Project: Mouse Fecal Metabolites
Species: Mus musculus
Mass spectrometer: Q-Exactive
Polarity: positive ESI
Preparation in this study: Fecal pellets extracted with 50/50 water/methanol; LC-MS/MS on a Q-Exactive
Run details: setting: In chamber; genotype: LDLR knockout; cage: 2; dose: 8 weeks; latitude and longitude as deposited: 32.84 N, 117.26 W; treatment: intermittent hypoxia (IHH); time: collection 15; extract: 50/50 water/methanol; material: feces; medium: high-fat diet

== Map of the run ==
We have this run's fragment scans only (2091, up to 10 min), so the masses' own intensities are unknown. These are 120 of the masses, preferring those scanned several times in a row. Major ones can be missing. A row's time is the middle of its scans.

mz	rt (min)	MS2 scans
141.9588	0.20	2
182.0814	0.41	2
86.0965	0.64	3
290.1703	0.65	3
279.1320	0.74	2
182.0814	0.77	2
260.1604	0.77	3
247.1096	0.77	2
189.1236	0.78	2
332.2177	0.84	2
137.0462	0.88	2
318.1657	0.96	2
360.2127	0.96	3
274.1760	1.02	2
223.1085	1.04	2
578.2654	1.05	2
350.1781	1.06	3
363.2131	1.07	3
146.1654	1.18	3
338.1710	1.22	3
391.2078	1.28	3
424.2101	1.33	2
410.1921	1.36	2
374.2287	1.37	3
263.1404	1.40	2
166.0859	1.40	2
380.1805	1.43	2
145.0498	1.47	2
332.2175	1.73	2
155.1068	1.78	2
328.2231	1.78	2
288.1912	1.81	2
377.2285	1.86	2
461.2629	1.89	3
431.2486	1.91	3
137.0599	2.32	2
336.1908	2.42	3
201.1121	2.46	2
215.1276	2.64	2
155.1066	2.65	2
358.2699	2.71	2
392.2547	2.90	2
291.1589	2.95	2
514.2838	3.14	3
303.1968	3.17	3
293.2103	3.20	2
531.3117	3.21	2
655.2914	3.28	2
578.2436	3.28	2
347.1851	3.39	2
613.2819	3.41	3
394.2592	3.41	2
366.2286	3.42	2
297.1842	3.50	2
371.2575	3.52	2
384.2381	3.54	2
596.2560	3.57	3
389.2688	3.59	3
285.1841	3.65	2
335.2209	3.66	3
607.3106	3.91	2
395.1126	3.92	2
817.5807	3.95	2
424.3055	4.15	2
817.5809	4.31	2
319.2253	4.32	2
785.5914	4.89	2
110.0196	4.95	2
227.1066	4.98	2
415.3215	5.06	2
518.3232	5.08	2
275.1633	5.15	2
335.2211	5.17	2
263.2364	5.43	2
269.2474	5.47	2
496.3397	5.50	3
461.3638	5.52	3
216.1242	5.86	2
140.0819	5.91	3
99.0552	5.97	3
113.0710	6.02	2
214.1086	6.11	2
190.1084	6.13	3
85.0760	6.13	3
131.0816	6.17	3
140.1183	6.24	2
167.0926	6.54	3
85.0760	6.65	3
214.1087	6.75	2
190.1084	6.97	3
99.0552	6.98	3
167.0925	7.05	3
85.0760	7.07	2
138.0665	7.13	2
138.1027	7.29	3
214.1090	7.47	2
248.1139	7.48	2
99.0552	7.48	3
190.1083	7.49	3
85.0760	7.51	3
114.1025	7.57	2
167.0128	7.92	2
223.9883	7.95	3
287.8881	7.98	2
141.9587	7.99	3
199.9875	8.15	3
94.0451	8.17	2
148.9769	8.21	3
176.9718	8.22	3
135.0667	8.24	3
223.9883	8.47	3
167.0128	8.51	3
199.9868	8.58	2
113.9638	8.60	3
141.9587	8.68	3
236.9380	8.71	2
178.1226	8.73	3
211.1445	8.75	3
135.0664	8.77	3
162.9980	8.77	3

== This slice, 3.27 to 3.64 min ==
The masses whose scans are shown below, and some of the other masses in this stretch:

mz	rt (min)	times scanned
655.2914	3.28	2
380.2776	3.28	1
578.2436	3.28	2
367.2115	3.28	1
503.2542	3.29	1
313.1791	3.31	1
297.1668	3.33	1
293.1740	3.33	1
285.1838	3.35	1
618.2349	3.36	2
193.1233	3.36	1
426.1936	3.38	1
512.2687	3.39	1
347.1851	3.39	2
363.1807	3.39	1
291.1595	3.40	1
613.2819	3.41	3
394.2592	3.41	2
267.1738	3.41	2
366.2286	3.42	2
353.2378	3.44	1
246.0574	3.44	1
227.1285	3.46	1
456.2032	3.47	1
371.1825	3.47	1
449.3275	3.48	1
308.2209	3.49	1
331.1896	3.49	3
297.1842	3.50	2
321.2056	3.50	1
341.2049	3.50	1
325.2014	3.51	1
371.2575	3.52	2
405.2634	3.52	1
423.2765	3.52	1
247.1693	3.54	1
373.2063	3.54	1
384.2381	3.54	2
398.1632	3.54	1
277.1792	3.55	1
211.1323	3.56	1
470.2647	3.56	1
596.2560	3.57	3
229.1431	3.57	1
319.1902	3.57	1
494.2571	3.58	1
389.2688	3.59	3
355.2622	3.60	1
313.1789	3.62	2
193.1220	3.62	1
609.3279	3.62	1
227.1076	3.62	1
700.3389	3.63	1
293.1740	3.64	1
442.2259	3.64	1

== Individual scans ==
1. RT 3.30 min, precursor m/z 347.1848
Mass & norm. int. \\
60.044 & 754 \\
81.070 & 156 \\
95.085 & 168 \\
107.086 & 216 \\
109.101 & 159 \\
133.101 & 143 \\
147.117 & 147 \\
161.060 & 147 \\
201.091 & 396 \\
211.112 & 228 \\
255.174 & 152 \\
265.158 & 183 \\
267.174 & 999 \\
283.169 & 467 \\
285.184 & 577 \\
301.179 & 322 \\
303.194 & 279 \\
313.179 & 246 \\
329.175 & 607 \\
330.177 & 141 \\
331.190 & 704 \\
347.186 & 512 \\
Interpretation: The ion is C20H27O5+. Confidence 0.99.
Peak assignments: 81.070: C6H9+; 95.085: C7H11+; 107.086: C8H11+; 109.101: C8H13+; 133.101: C10H13+; 147.117: C11H15+; 161.060: C10H9O2+; 201.091: C13H13O2+; 211.112: C15H15O+; 255.174: C18H23O+ loss of C2H4O4; 265.158: C19H21O+; 267.174: C19H23O+ loss of CH4O4; 283.169: C19H23O2+ loss of CH2O2 + H2O; 285.184: C19H25O2+ loss of CH2O3; 301.179: C19H25O3+ loss of CH2O2; 303.194: C19H27O3+ loss of CO2; 329.175: C20H25O4+ loss of H2O; 347.186: C20H27O5+ (precursor)

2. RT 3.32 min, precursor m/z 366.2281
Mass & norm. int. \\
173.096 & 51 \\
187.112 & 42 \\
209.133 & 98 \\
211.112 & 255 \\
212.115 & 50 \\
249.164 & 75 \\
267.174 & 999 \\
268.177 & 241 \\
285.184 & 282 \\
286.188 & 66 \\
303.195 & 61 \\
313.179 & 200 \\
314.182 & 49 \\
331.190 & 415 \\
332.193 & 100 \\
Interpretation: C20H32NO5+; most likely C20H28O5 as [M+NH4]+. No structure assigned. Confidence 0.95. Class: Prenol lipids.
Peak assignments: 173.096: C12H13O+; 187.112: C13H15O+; 249.164: C19H21+; 267.174: C19H23O+; 285.184: C19H25O2+; 303.195: C19H27O3+ loss of CH5NO2; 313.179: C20H25O3+ loss of 2 H2O + NH3; 331.190: C20H27O4+ loss of H2O + NH3

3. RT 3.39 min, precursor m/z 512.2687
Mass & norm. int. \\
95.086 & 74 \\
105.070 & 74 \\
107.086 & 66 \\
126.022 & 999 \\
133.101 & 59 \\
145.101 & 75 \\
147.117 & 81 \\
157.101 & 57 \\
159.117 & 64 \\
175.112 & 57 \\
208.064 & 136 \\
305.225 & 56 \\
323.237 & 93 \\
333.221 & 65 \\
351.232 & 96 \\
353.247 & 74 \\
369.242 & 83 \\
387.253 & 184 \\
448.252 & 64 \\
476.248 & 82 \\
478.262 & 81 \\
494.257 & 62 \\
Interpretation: Level 3: related to the [M+H-2H2O]+ ion of taurohyocholic acid, CC(CCC(=O)NCCS(=O)(=O)O)C1CCC2C3C(O)C(O)C4CC(O)CCC4(C)C3CCC12C, with +O2 (+31.9898 Da). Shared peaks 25, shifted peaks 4. Ion formula C26H42NO7S+. Treat the relationship as a lead only.
Peak assignments: 95.086: C7H11+; 105.070: C8H9+; 107.086: C8H11+; 126.022: C2H8NO3S+; 133.101: C10H13+; 145.101: C11H13+; 147.117: C11H15+; 157.101: C12H13+; 159.117: C12H15+; 175.112: C12H15O+; 208.064: C7H14NO4S+; 351.232: C24H31O2+; 369.242: C24H33O3+; 387.253: C24H35O4+; 494.257: C26H40NO6S+ loss of H2O

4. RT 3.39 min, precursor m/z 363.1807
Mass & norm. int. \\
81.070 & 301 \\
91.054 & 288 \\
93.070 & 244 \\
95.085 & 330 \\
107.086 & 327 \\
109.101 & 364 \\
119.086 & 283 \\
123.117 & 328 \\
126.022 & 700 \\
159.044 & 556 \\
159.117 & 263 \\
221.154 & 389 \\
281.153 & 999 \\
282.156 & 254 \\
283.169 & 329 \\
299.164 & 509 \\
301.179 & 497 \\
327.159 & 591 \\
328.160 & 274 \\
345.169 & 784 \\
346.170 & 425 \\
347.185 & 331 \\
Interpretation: C20H27O6+; most likely C20H26O6 as [M+H]+. No structure assigned. Confidence 0.86.
Peak assignments: 81.070: C6H9+; 91.054: C7H7+; 93.070: C7H9+; 95.085: C7H11+; 107.086: C8H11+; 109.101: C8H13+; 119.086: C9H11+; 123.117: C9H15+; 159.044: C10H7O2+; 159.117: C12H15+; 221.154: C14H21O2+; 281.153: C19H21O2+; 283.169: C19H23O2+ loss of CH4O4; 299.164: C19H23O3+ loss of CH2O2 + H2O; 301.179: C19H25O3+ loss of CH2O3; 327.159: C20H23O4+ loss of 2 H2O; 345.169: C20H25O5+ loss of H2O
Chance of each structure for C20H26O6 [M+H]+: Nodosin, C=C1C(=O)C23CC1CC(O)C2C12COC(O)C1C(C)(C)CCC2OC3=O: 0.18; none of these: 0.82

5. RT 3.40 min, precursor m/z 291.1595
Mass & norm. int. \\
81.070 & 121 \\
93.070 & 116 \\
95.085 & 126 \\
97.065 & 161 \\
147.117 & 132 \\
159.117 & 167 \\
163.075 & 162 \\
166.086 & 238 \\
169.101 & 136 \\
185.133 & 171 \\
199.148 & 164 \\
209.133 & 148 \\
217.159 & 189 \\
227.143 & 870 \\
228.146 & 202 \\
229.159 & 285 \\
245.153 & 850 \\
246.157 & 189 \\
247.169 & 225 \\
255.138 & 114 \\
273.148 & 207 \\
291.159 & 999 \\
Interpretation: C17H23O4+; most likely C17H22O4 as [M+H]+. No structure assigned. Confidence 0.71.
Peak assignments: 81.070: C6H9+; 93.070: C7H9+; 95.085: C7H11+; 97.065: C6H9O+; 147.117: C11H15+; 159.117: C12H15+; 163.075: C10H11O2+; 169.101: C13H13+; 185.133: C14H17+; 199.148: C15H19+ loss of C2H4O4; 209.133: C16H17+; 217.159: C15H21O+ loss of C2H2O3; 227.143: C16H19O+ loss of CH2O2 + H2O; 229.159: C16H21O+ loss of CH2O3; 245.153: C16H21O2+ loss of CH2O2; 247.169: C16H23O2+ loss of CO2; 255.138: C17H19O2+ loss of 2 H2O; 273.148: C17H21O3+ loss of H2O; 291.159: C17H23O4+ (precursor)

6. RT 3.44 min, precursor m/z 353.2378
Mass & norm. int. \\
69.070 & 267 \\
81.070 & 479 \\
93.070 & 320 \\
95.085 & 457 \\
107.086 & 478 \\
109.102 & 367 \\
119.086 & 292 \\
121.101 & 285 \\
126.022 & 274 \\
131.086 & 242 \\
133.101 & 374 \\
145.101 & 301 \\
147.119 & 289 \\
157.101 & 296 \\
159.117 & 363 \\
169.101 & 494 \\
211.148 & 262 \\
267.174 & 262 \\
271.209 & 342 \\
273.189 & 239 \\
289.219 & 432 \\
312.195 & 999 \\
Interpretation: Low-mass fragments fit 159.117 C12H15+, 145.101 C11H13+, 133.101 C10H13+, 131.086 C10H11+, 121.101 C9H13+, 119.086 C9H11+, 109.102 C8H13+, 107.086 C8H11+, 95.085 C7H11+, 93.070 C7H9+, 81.070 C6H9+, 69.070 C5H9+.

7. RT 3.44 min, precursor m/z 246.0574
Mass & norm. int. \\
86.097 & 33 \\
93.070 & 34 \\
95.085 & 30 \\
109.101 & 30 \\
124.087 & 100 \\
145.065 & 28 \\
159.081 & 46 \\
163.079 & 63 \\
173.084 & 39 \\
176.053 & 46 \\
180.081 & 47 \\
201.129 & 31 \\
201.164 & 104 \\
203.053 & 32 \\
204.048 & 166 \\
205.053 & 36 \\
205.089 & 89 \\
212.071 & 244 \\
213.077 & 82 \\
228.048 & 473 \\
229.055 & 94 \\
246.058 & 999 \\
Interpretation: C13H12NO2S+; most likely C13H11NO2S as [M+H]+. No structure assigned. Confidence 0.91.
Peak assignments: 93.070: C7H9+; 145.065: C10H9O+; 159.081: C11H11O+ loss of C2HNOS; 176.053: C10H10NS+ loss of C3H2O2; 180.081: C13H10N+ loss of H2O2S; 203.053: C12H11OS+ loss of HNCO; 204.048: C11H10NOS+ loss of C2H2O; 212.071: C13H10NO2+ loss of H2S; 228.048: C13H10NOS+ loss of H2O; 246.058: C13H12NO2S+ (precursor)

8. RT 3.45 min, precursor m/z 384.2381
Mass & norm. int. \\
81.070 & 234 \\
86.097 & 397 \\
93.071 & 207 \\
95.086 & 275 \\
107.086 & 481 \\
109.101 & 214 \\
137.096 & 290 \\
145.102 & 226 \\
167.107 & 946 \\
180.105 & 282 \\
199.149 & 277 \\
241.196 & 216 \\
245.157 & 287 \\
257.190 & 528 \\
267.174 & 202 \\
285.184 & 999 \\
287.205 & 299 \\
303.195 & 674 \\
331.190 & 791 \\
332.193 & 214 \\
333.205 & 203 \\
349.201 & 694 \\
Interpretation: The ion is C20H34NO6+. Confidence 0.97.
Peak assignments: 81.070: C6H9+; 93.071: C7H9+; 95.086: C7H11+; 107.086: C8H11+; 109.101: C8H13+; 137.096: C9H13O+; 145.102: C11H13+; 167.107: C10H15O2+; 199.149: C15H19+; 241.196: C18H25+; 257.190: C18H25O+; 267.174: C19H23O+; 285.184: C19H25O2+; 303.195: C19H27O3+; 331.190: C20H27O4+ loss of 2 H2O + NH3; 349.201: C20H29O5+ loss of H2O + NH3

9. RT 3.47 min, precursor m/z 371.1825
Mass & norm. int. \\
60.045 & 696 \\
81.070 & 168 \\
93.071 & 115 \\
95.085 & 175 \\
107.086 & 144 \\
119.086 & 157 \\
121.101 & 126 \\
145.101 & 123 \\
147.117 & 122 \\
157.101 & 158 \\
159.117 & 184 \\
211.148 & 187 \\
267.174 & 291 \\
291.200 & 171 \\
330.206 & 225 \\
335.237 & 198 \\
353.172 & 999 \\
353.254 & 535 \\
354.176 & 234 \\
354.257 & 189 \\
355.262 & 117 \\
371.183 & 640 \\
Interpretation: Elutes with scan 2, and together they fit one molecule, C20H28O5, as [M+NH4]+ there and [M+Na]+ here. The ion is then C20H28NaO5+.
Peak assignments: 81.070: C6H9+; 93.071: C7H9+; 95.085: C7H11+; 107.086: C8H11+; 119.086: C9H11+; 121.101: C9H13+; 145.101: C11H13+; 147.117: C11H15+; 157.101: C12H13+; 159.117: C12H15+; 211.148: C16H19+; 353.172: C20H26NaO4+ loss of H2O; 371.183: C20H28NaO5+ (precursor)

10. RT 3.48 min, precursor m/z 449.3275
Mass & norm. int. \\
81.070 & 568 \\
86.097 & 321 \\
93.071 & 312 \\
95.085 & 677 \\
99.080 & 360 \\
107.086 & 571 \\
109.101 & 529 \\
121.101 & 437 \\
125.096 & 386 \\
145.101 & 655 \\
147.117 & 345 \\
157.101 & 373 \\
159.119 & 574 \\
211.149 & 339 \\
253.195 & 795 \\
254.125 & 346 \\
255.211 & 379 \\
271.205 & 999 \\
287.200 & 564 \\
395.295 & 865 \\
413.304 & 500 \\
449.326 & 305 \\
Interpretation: Losses from the precursor: 3 H2O to 395.295. Low-mass fragments fit 157.101 C12H13+, 147.117 C11H15+, 145.101 C11H13+, 121.101 C9H13+, 109.101 C8H13+, 107.086 C8H11+, 95.085 C7H11+, 93.071 C7H9+, 86.097 C5H12N+, 81.070 C6H9+. Commonly read as 86.097 (leucine or isoleucine immonium), though other structures fit.

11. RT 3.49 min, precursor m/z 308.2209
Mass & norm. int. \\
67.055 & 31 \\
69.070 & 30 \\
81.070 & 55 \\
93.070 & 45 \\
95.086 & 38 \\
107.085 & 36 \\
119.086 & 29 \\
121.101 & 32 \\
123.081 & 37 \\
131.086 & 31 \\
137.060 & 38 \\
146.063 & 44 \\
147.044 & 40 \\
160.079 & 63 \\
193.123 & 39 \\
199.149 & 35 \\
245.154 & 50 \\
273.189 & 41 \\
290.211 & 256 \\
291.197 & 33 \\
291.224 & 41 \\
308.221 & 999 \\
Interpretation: The ion is C18H30NO3+. This scan alone may not settle the call. Confidence 0.96.
Peak assignments: 67.055: C5H7+; 69.070: C5H9+; 81.070: C6H9+; 93.070: C7H9+; 95.086: C7H11+; 107.085: C8H11+; 119.086: C9H11+; 121.101: C9H13+; 123.081: C8H11O+; 131.086: C10H11+; 137.060: C8H9O2+; 147.044: C9H7O2+; 193.123: C12H17O2+; 199.149: C15H19+; 245.154: C16H21O2+; 290.211: C18H28NO2+ loss of H2O; 291.197: C18H27O3+ loss of NH3; 308.221: C18H30NO3+ (precursor)

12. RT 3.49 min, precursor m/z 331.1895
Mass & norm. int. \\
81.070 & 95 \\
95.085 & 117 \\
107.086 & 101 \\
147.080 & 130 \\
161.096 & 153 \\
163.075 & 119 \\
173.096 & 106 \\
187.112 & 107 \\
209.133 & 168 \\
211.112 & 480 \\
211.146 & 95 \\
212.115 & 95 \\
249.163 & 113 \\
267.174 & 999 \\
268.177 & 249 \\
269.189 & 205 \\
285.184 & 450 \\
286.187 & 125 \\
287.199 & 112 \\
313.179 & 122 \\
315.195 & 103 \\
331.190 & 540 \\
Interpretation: The ion is C20H27O4+. Confidence 1.00. Class: Prenol lipids.
Peak assignments: 81.070: C6H9+; 95.085: C7H11+; 107.086: C8H11+; 147.080: C10H11O+; 161.096: C11H13O+; 163.075: C10H11O2+; 173.096: C12H13O+; 187.112: C13H15O+; 209.133: C16H17+; 211.112: C15H15O+; 249.163: C19H21+; 267.174: C19H23O+ loss of CH2O2 + H2O; 269.189: C19H25O+ loss of CH2O3; 285.184: C19H25O2+ loss of CH2O2; 287.199: C19H27O2+ loss of CO2; 313.179: C20H25O3+ loss of H2O; 331.190: C20H27O4+ (precursor)

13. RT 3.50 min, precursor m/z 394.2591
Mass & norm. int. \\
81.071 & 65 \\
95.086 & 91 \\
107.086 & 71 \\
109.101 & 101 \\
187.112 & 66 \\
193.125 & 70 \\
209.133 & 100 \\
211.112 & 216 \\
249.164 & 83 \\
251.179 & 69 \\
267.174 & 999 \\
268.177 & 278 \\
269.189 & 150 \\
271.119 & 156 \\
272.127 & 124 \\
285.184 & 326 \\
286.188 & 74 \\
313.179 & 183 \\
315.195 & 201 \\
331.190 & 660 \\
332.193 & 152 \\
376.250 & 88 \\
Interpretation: The ion is C22H36NO5+. Confidence 0.99.
Peak assignments: 81.071: C6H9+; 95.086: C7H11+; 107.086: C8H11+; 109.101: C8H13+; 187.112: C13H15O+; 209.133: C16H17+; 211.112: C15H15O+; 249.164: C19H21+; 251.179: C19H23+; 267.174: C19H23O+; 269.189: C19H25O+; 285.184: C19H25O2+; 313.179: C20H25O3+; 315.195: C20H27O3+; 331.190: C20H27O4+; 376.250: C22H34NO4+ loss of H2O

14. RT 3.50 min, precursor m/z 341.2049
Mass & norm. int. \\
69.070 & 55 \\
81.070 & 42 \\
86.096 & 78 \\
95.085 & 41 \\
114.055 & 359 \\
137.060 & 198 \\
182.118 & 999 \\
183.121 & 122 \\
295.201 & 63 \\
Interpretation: C17H29N2O5+; most likely C17H28N2O5 as [M+H]+. No structure assigned. This scan alone may not settle the call. Confidence 0.78.
Peak assignments: 69.070: C5H9+; 81.070: C6H9+; 86.096: C5H12N+; 95.085: C7H11+; 114.055: C5H8NO2+; 137.060: C8H9O2+; 182.118: C10H16NO2+; 295.201: C16H27N2O3+ loss of CH2O2

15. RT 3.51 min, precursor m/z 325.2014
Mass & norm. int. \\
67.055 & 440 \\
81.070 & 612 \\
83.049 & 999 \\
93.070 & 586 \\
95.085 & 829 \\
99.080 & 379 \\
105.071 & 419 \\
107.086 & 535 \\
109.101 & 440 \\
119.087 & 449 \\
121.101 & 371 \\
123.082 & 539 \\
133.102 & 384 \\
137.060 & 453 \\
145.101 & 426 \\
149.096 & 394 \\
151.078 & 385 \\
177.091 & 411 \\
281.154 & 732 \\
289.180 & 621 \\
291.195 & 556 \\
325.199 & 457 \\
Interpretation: The ion is C18H29O5+. Confidence 1.00.
Peak assignments: 67.055: C5H7+; 81.070: C6H9+; 83.049: C5H7O+; 93.070: C7H9+; 95.085: C7H11+; 99.080: C6H11O+; 105.071: C8H9+; 107.086: C8H11+; 109.101: C8H13+; 121.101: C9H13+; 133.102: C10H13+; 137.060: C8H9O2+; 145.101: C11H13+; 149.096: C10H13O+; 177.091: C11H13O2+; 289.180: C18H25O3+ loss of 2 H2O; 325.199: C18H29O5+ (precursor)

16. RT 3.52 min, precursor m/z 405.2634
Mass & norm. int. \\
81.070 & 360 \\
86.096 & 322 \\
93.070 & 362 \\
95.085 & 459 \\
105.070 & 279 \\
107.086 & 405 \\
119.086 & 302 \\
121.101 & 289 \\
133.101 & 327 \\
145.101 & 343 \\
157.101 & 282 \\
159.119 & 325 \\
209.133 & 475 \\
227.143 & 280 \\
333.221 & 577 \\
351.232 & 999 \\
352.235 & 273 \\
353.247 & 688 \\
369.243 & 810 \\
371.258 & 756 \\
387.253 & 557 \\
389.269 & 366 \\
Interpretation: Losses from the precursor: H2O to 387.253, 2 H2O to 369.243, 3 H2O to 351.232. Low-mass fragments fit 157.101 C12H13+, 145.101 C11H13+, 133.101 C10H13+, 121.101 C9H13+, 119.086 C9H11+, 107.086 C8H11+, 105.070 C8H9+, 95.085 C7H11+, 93.070 C7H9+, 86.096 C5H12N+, 81.070 C6H9+. Commonly read as 86.096 (leucine or isoleucine immonium), though other structures fit.

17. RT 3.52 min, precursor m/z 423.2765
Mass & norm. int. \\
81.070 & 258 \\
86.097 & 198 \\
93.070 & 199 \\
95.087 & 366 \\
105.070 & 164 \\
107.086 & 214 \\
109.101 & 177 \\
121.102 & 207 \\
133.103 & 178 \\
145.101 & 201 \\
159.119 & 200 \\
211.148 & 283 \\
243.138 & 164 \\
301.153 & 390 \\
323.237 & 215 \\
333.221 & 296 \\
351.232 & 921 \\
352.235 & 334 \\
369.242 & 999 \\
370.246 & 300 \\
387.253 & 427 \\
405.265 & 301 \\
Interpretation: Losses from the precursor: H2O to 405.265. Low-mass fragments fit 145.101 C11H13+, 121.102 C9H13+, 109.101 C8H13+, 107.086 C8H11+, 105.070 C8H9+, 95.087 C7H11+, 93.070 C7H9+, 86.097 C5H12N+, 81.070 C6H9+. Commonly read as 86.097 (leucine or isoleucine immonium), though other structures fit.

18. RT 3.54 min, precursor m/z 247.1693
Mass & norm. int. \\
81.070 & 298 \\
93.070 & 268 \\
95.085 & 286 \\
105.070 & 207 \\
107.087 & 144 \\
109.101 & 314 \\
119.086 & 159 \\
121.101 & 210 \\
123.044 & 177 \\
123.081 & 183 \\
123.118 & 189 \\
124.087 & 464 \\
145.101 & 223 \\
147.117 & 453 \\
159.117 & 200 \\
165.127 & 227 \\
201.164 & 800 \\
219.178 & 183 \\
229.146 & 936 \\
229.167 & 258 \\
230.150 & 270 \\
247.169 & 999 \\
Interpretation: Ion formula probably C16H23O2+. Confidence 0.84.
Peak assignments: 81.070: C6H9+; 93.070: C7H9+; 95.085: C7H11+; 105.070: C8H9+; 107.087: C8H11+; 109.101: C8H13+; 119.086: C9H11+; 121.101: C9H13+; 123.044: C7H7O2+; 123.081: C8H11O+; 145.101: C11H13+; 147.117: C11H15+; 159.117: C12H15+ loss of C4H8O2; 165.127: C11H17O+ loss of C5H6O; 201.164: C15H21+ loss of CH2O2; 247.169: C16H23O2+ (precursor)

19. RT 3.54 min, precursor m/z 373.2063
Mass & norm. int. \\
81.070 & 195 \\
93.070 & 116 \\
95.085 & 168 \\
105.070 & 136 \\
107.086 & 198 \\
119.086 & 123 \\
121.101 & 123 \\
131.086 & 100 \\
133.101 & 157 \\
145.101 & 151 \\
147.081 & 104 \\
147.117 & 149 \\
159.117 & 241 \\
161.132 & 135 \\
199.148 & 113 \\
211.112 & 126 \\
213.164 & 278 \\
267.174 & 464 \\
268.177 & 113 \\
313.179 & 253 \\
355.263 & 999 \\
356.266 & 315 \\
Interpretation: Low-mass fragments fit 161.132 C12H17+, 159.117 C12H15+, 147.117 C11H15+, 145.101 C11H13+, 133.101 C10H13+, 131.086 C10H11+, 121.101 C9H13+, 119.086 C9H11+, 107.086 C8H11+, 105.070 C8H9+, 95.085 C7H11+, 93.070 C7H9+, 81.070 C6H9+.

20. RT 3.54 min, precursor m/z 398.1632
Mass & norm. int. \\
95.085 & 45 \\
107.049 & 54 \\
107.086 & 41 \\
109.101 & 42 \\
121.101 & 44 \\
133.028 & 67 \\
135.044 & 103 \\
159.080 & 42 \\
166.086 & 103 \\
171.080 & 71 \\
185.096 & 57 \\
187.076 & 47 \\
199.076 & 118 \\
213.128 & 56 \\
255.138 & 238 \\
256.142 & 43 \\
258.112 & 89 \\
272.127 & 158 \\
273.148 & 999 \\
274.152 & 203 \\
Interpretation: C19H28NO6S+; most likely C19H27NO6S as [M+H]+. No structure assigned. Confidence 0.90.
Peak assignments: 95.085: C7H11+; 107.049: C7H7O+; 107.086: C8H11+; 109.101: C8H13+; 121.101: C9H13+; 133.028: C8H5O2+; 135.044: C8H7O2+; 159.080: C11H11O+; 166.086: C9H12NO2+; 171.080: C12H11O+; 185.096: C13H13O+; 187.076: C12H11O2+; 199.076: C13H11O2+; 213.128: C15H17O+; 255.138: C17H19O2+; 258.112: C15H16NO3+; 272.127: C16H18NO3+; 273.148: C17H21O3+

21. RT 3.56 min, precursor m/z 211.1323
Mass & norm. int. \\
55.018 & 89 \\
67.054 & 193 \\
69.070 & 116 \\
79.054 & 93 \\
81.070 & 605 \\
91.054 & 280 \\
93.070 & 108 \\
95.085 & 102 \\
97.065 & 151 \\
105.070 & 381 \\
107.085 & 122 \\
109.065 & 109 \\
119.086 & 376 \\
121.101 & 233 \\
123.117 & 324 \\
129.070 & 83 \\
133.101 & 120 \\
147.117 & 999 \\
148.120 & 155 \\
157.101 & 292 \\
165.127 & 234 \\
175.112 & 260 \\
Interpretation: Tentatively the lipid FA 12:2;O2 (C12H20O4, [M+H-H2O]+). Confidence 0.51.
Peak assignments: 55.018: C3H3O+; 67.054: C5H7+; 69.070: C5H9+; 79.054: C6H7+; 81.070: C6H9+; 91.054: C7H7+; 93.070: C7H9+; 95.085: C7H11+; 97.065: C6H9O+; 105.070: C8H9+; 107.085: C8H11+; 109.065: C7H9O+; 119.086: C9H11+ loss of C3H8O3; 121.101: C9H13+ loss of C3H6O3; 123.117: C9H15+ loss of C3H4O3; 129.070: C10H9+; 133.101: C10H13+ loss of C2H6O3; 147.117: C11H15+ loss of CH2O2 + H2O; 157.101: C12H13+ loss of 3 H2O; 165.127: C11H17O+ loss of CH2O2; 175.112: C12H15O+ loss of 2 H2O

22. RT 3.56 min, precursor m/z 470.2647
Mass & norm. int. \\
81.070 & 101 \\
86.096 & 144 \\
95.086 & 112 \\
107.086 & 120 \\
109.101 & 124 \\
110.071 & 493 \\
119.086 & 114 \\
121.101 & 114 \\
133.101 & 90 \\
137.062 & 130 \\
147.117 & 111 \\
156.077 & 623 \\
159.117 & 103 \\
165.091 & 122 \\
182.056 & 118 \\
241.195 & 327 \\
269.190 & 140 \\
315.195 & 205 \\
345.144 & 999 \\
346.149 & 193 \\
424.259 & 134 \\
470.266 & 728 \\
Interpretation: Ion formula probably C26H36N3O5+. Confidence 0.77.
Peak assignments: 81.070: C6H9+; 86.096: C5H12N+; 95.086: C7H11+; 107.086: C8H11+; 109.101: C8H13+; 110.071: C5H8N3+; 119.086: C9H11+; 121.101: C9H13+; 133.101: C10H13+; 147.117: C11H15+; 156.077: C6H10N3O2+; 159.117: C12H15+; 165.091: C10H13O2+; 182.056: C7H8N3O3+; 241.195: C18H25+; 269.190: C19H25O+; 315.195: C20H27O3+; 345.144: C18H21N2O5+; 424.259: C25H34N3O3+ loss of CH2O2; 470.266: C26H36N3O5+ (precursor)

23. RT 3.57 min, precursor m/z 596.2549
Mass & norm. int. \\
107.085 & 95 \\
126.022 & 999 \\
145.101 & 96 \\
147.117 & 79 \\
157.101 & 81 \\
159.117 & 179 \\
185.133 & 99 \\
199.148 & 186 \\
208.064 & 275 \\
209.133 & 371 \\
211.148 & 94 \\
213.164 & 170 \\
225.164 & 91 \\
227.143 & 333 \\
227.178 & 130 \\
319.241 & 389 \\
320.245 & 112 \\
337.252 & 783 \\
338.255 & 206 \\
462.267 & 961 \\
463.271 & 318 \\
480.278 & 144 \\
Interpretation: [M+H]+ of C26H45NO10S2; a weak lead is 3-Sulfocholyltaurine, CC(CCC(=O)NCCS(=O)(=O)O)C1CCC2C3C(O)CC4CC(OS(=O)(=O)O)CCC4(C)C3CC(O)C12C or something close to it. Confidence 0.52. Class: Steroids and steroid derivatives.
Peak assignments: 107.085: C8H11+; 126.022: C2H8NO3S+; 145.101: C11H13+; 147.117: C11H15+; 157.101: C12H13+; 159.117: C12H15+; 185.133: C14H17+; 199.148: C15H19+; 208.064: C7H14NO4S+; 209.133: C16H17+; 211.148: C16H19+; 213.164: C16H21+; 225.164: C17H21+; 227.143: C16H19O+; 227.178: C17H23+; 319.241: C24H31+; 337.252: C24H33O+
Chance of each structure for C26H45NO10S2 [M+H]+: 3-Sulfocholyltaurine, CC(CCC(=O)NCCS(=O)(=O)O)C1CCC2C3C(O)CC4CC(OS(=O)(=O)O)CCC4(C)C3CC(O)C12C: 0.40; CC(CCC(=O)NCCS(=O)(=O)O)C1CCC2C3C(OS(=O)(=O)O)CC4CC(O)CCC4(C)C3CC(O)C12C: 0.13; CC(CCC(=O)NCCS(=O)(=O)O)C1CCC2C3C(OS(=O)(=O)O)C(O)C4CC(O)CCC4(C)C3CCC12C: 0.06; none of these: 0.41

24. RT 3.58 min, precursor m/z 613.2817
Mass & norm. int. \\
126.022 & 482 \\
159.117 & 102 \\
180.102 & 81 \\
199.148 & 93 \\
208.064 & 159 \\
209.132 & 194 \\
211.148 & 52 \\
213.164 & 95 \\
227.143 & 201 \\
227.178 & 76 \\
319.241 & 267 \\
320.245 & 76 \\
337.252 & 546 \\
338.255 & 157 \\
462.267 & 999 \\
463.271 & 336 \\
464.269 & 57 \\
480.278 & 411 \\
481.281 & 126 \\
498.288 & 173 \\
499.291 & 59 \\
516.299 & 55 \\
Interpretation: [M+NH4]+ of C26H45NO10S2; a weak lead is 3-Sulfocholyltaurine, CC(CCC(=O)NCCS(=O)(=O)O)C1CCC2C3C(O)CC4CC(OS(=O)(=O)O)CCC4(C)C3CC(O)C12C or something close to it. Confidence 0.52.
Peak assignments: 126.022: C2H8NO3S+; 159.117: C12H15+; 180.102: C10H14NO2+; 199.148: C15H19+; 208.064: C7H14NO4S+; 211.148: C16H19+; 213.164: C16H21+; 227.143: C16H19O+; 227.178: C17H23+; 498.288: C23H48NO6S2+; 516.299: C26H46NO7S+ loss of H3NO3S
Chance of each structure for C26H45NO10S2 [M+NH4]+: 3-Sulfocholyltaurine, CC(CCC(=O)NCCS(=O)(=O)O)C1CCC2C3C(O)CC4CC(OS(=O)(=O)O)CCC4(C)C3CC(O)C12C: 0.28; CC(CCC(=O)NCCS(=O)(=O)O)C1CCC2C3C(OS(=O)(=O)O)CC4CC(O)CCC4(C)C3CC(O)C12C: 0.14; CC(CCC(=O)NCCS(=O)(=O)O)C1CCC2C3C(O)CC4CC(O)CCC4(C)C3CC(OS(=O)(=O)O)C12C (in silico): 0.03; none of these: 0.55

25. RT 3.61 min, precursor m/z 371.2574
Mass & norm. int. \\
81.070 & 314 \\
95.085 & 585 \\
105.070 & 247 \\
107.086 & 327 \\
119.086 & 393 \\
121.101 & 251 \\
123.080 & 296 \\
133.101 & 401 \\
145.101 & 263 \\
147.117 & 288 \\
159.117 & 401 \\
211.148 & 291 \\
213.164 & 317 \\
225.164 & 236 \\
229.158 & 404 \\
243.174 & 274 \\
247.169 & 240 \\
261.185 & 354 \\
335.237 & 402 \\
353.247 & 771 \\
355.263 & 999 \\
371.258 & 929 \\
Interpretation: The ion is C24H35O3+. Confidence 1.00. Class: Steroids and steroid derivatives.
Peak assignments: 81.070: C6H9+; 95.085: C7H11+; 105.070: C8H9+; 107.086: C8H11+; 119.086: C9H11+; 121.101: C9H13+; 123.080: C8H11O+; 133.101: C10H13+; 145.101: C11H13+; 147.117: C11H15+; 159.117: C12H15+; 211.148: C16H19+; 213.164: C16H21+; 225.164: C17H21+; 229.158: C16H21O+; 243.174: C17H23O+; 247.169: C16H23O2+; 261.185: C17H25O2+; 335.237: C24H31O+ loss of 2 H2O; 353.247: C24H33O2+ loss of H2O; 371.258: C24H35O3+ (precursor)

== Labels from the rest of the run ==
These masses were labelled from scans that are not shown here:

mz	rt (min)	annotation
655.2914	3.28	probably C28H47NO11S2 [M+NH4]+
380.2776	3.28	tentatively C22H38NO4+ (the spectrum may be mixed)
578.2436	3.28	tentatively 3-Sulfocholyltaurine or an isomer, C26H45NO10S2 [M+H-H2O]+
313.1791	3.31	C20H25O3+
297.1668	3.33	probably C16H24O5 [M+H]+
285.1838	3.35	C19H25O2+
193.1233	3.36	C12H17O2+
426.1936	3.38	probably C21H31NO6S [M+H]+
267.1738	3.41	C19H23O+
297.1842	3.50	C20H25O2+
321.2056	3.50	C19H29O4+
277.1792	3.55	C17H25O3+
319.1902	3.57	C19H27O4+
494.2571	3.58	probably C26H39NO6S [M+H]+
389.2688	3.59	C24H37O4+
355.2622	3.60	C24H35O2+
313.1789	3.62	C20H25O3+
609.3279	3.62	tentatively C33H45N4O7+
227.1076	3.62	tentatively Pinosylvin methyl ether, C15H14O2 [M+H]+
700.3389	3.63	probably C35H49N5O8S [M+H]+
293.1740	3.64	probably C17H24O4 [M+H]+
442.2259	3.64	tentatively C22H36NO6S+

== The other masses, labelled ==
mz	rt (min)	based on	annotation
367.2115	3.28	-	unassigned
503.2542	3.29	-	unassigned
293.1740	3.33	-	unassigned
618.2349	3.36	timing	probably [M+Na]+ of the molecule that gives 613.2819 (tentatively 3-Sulfocholyltaurine or an isomer)
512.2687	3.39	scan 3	C26H42NO7S+
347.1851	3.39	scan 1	C20H27O5+
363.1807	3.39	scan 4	probably C20H26O6 [M+H]+
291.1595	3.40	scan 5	probably C17H22O4 [M+H]+
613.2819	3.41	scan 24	tentatively 3-Sulfocholyltaurine or an isomer, C26H45NO10S2 [M+NH4]+
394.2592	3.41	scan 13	C22H36NO5+
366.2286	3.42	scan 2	probably C20H28O5 [M+NH4]+
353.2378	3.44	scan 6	unassigned
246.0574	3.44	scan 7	probably C13H11NO2S [M+H]+
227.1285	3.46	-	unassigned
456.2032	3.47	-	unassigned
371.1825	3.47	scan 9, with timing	probably [M+Na]+ of the molecule that gives 366.2286 (C20H28O5)
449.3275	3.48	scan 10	unassigned
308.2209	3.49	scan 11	probably C18H30NO3+
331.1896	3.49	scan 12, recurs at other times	C20H27O4+ (perhaps background, or a peak's tail)
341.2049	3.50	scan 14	probably C17H28N2O5 [M+H]+
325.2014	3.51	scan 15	C18H29O5+
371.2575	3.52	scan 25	C24H35O3+
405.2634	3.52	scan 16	unassigned
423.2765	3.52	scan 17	unassigned
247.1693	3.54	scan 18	tentatively C16H23O2+
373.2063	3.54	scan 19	unassigned
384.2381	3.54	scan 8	C20H34NO6+
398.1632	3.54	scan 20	probably C19H27NO6S [M+H]+
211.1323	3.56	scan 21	tentatively FA 12:2;O2, C12H20O4 [M+H-H2O]+
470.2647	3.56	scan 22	tentatively C26H36N3O5+
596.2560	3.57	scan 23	tentatively 3-Sulfocholyltaurine or an isomer, C26H45NO10S2 [M+H]+
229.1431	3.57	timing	probably [M+H]+ of the molecule that gives 211.1323 (tentatively FA 12:2;O2)
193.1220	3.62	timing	probably [M+H-2H2O]+ of the molecule that gives 211.1323 (tentatively FA 12:2;O2)

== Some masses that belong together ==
- At 3.41 min, 2 masses probably come from one molecule, tentatively 3-Sulfocholyltaurine or an isomer (C26H45NO10S2): 613.2819 [M+NH4]+ and 618.2349 [M+Na]+.
- At 3.42 min, 2 masses probably come from one molecule, C20H28O5: 366.2286 [M+NH4]+ and 371.1825 [M+Na]+.
- At 3.56 min, 3 masses probably come from one molecule, tentatively FA 12:2;O2 (C12H20O4): 211.1323 [M+H-H2O]+, 229.1431 [M+H]+ and 193.1220 [M+H-2H2O]+.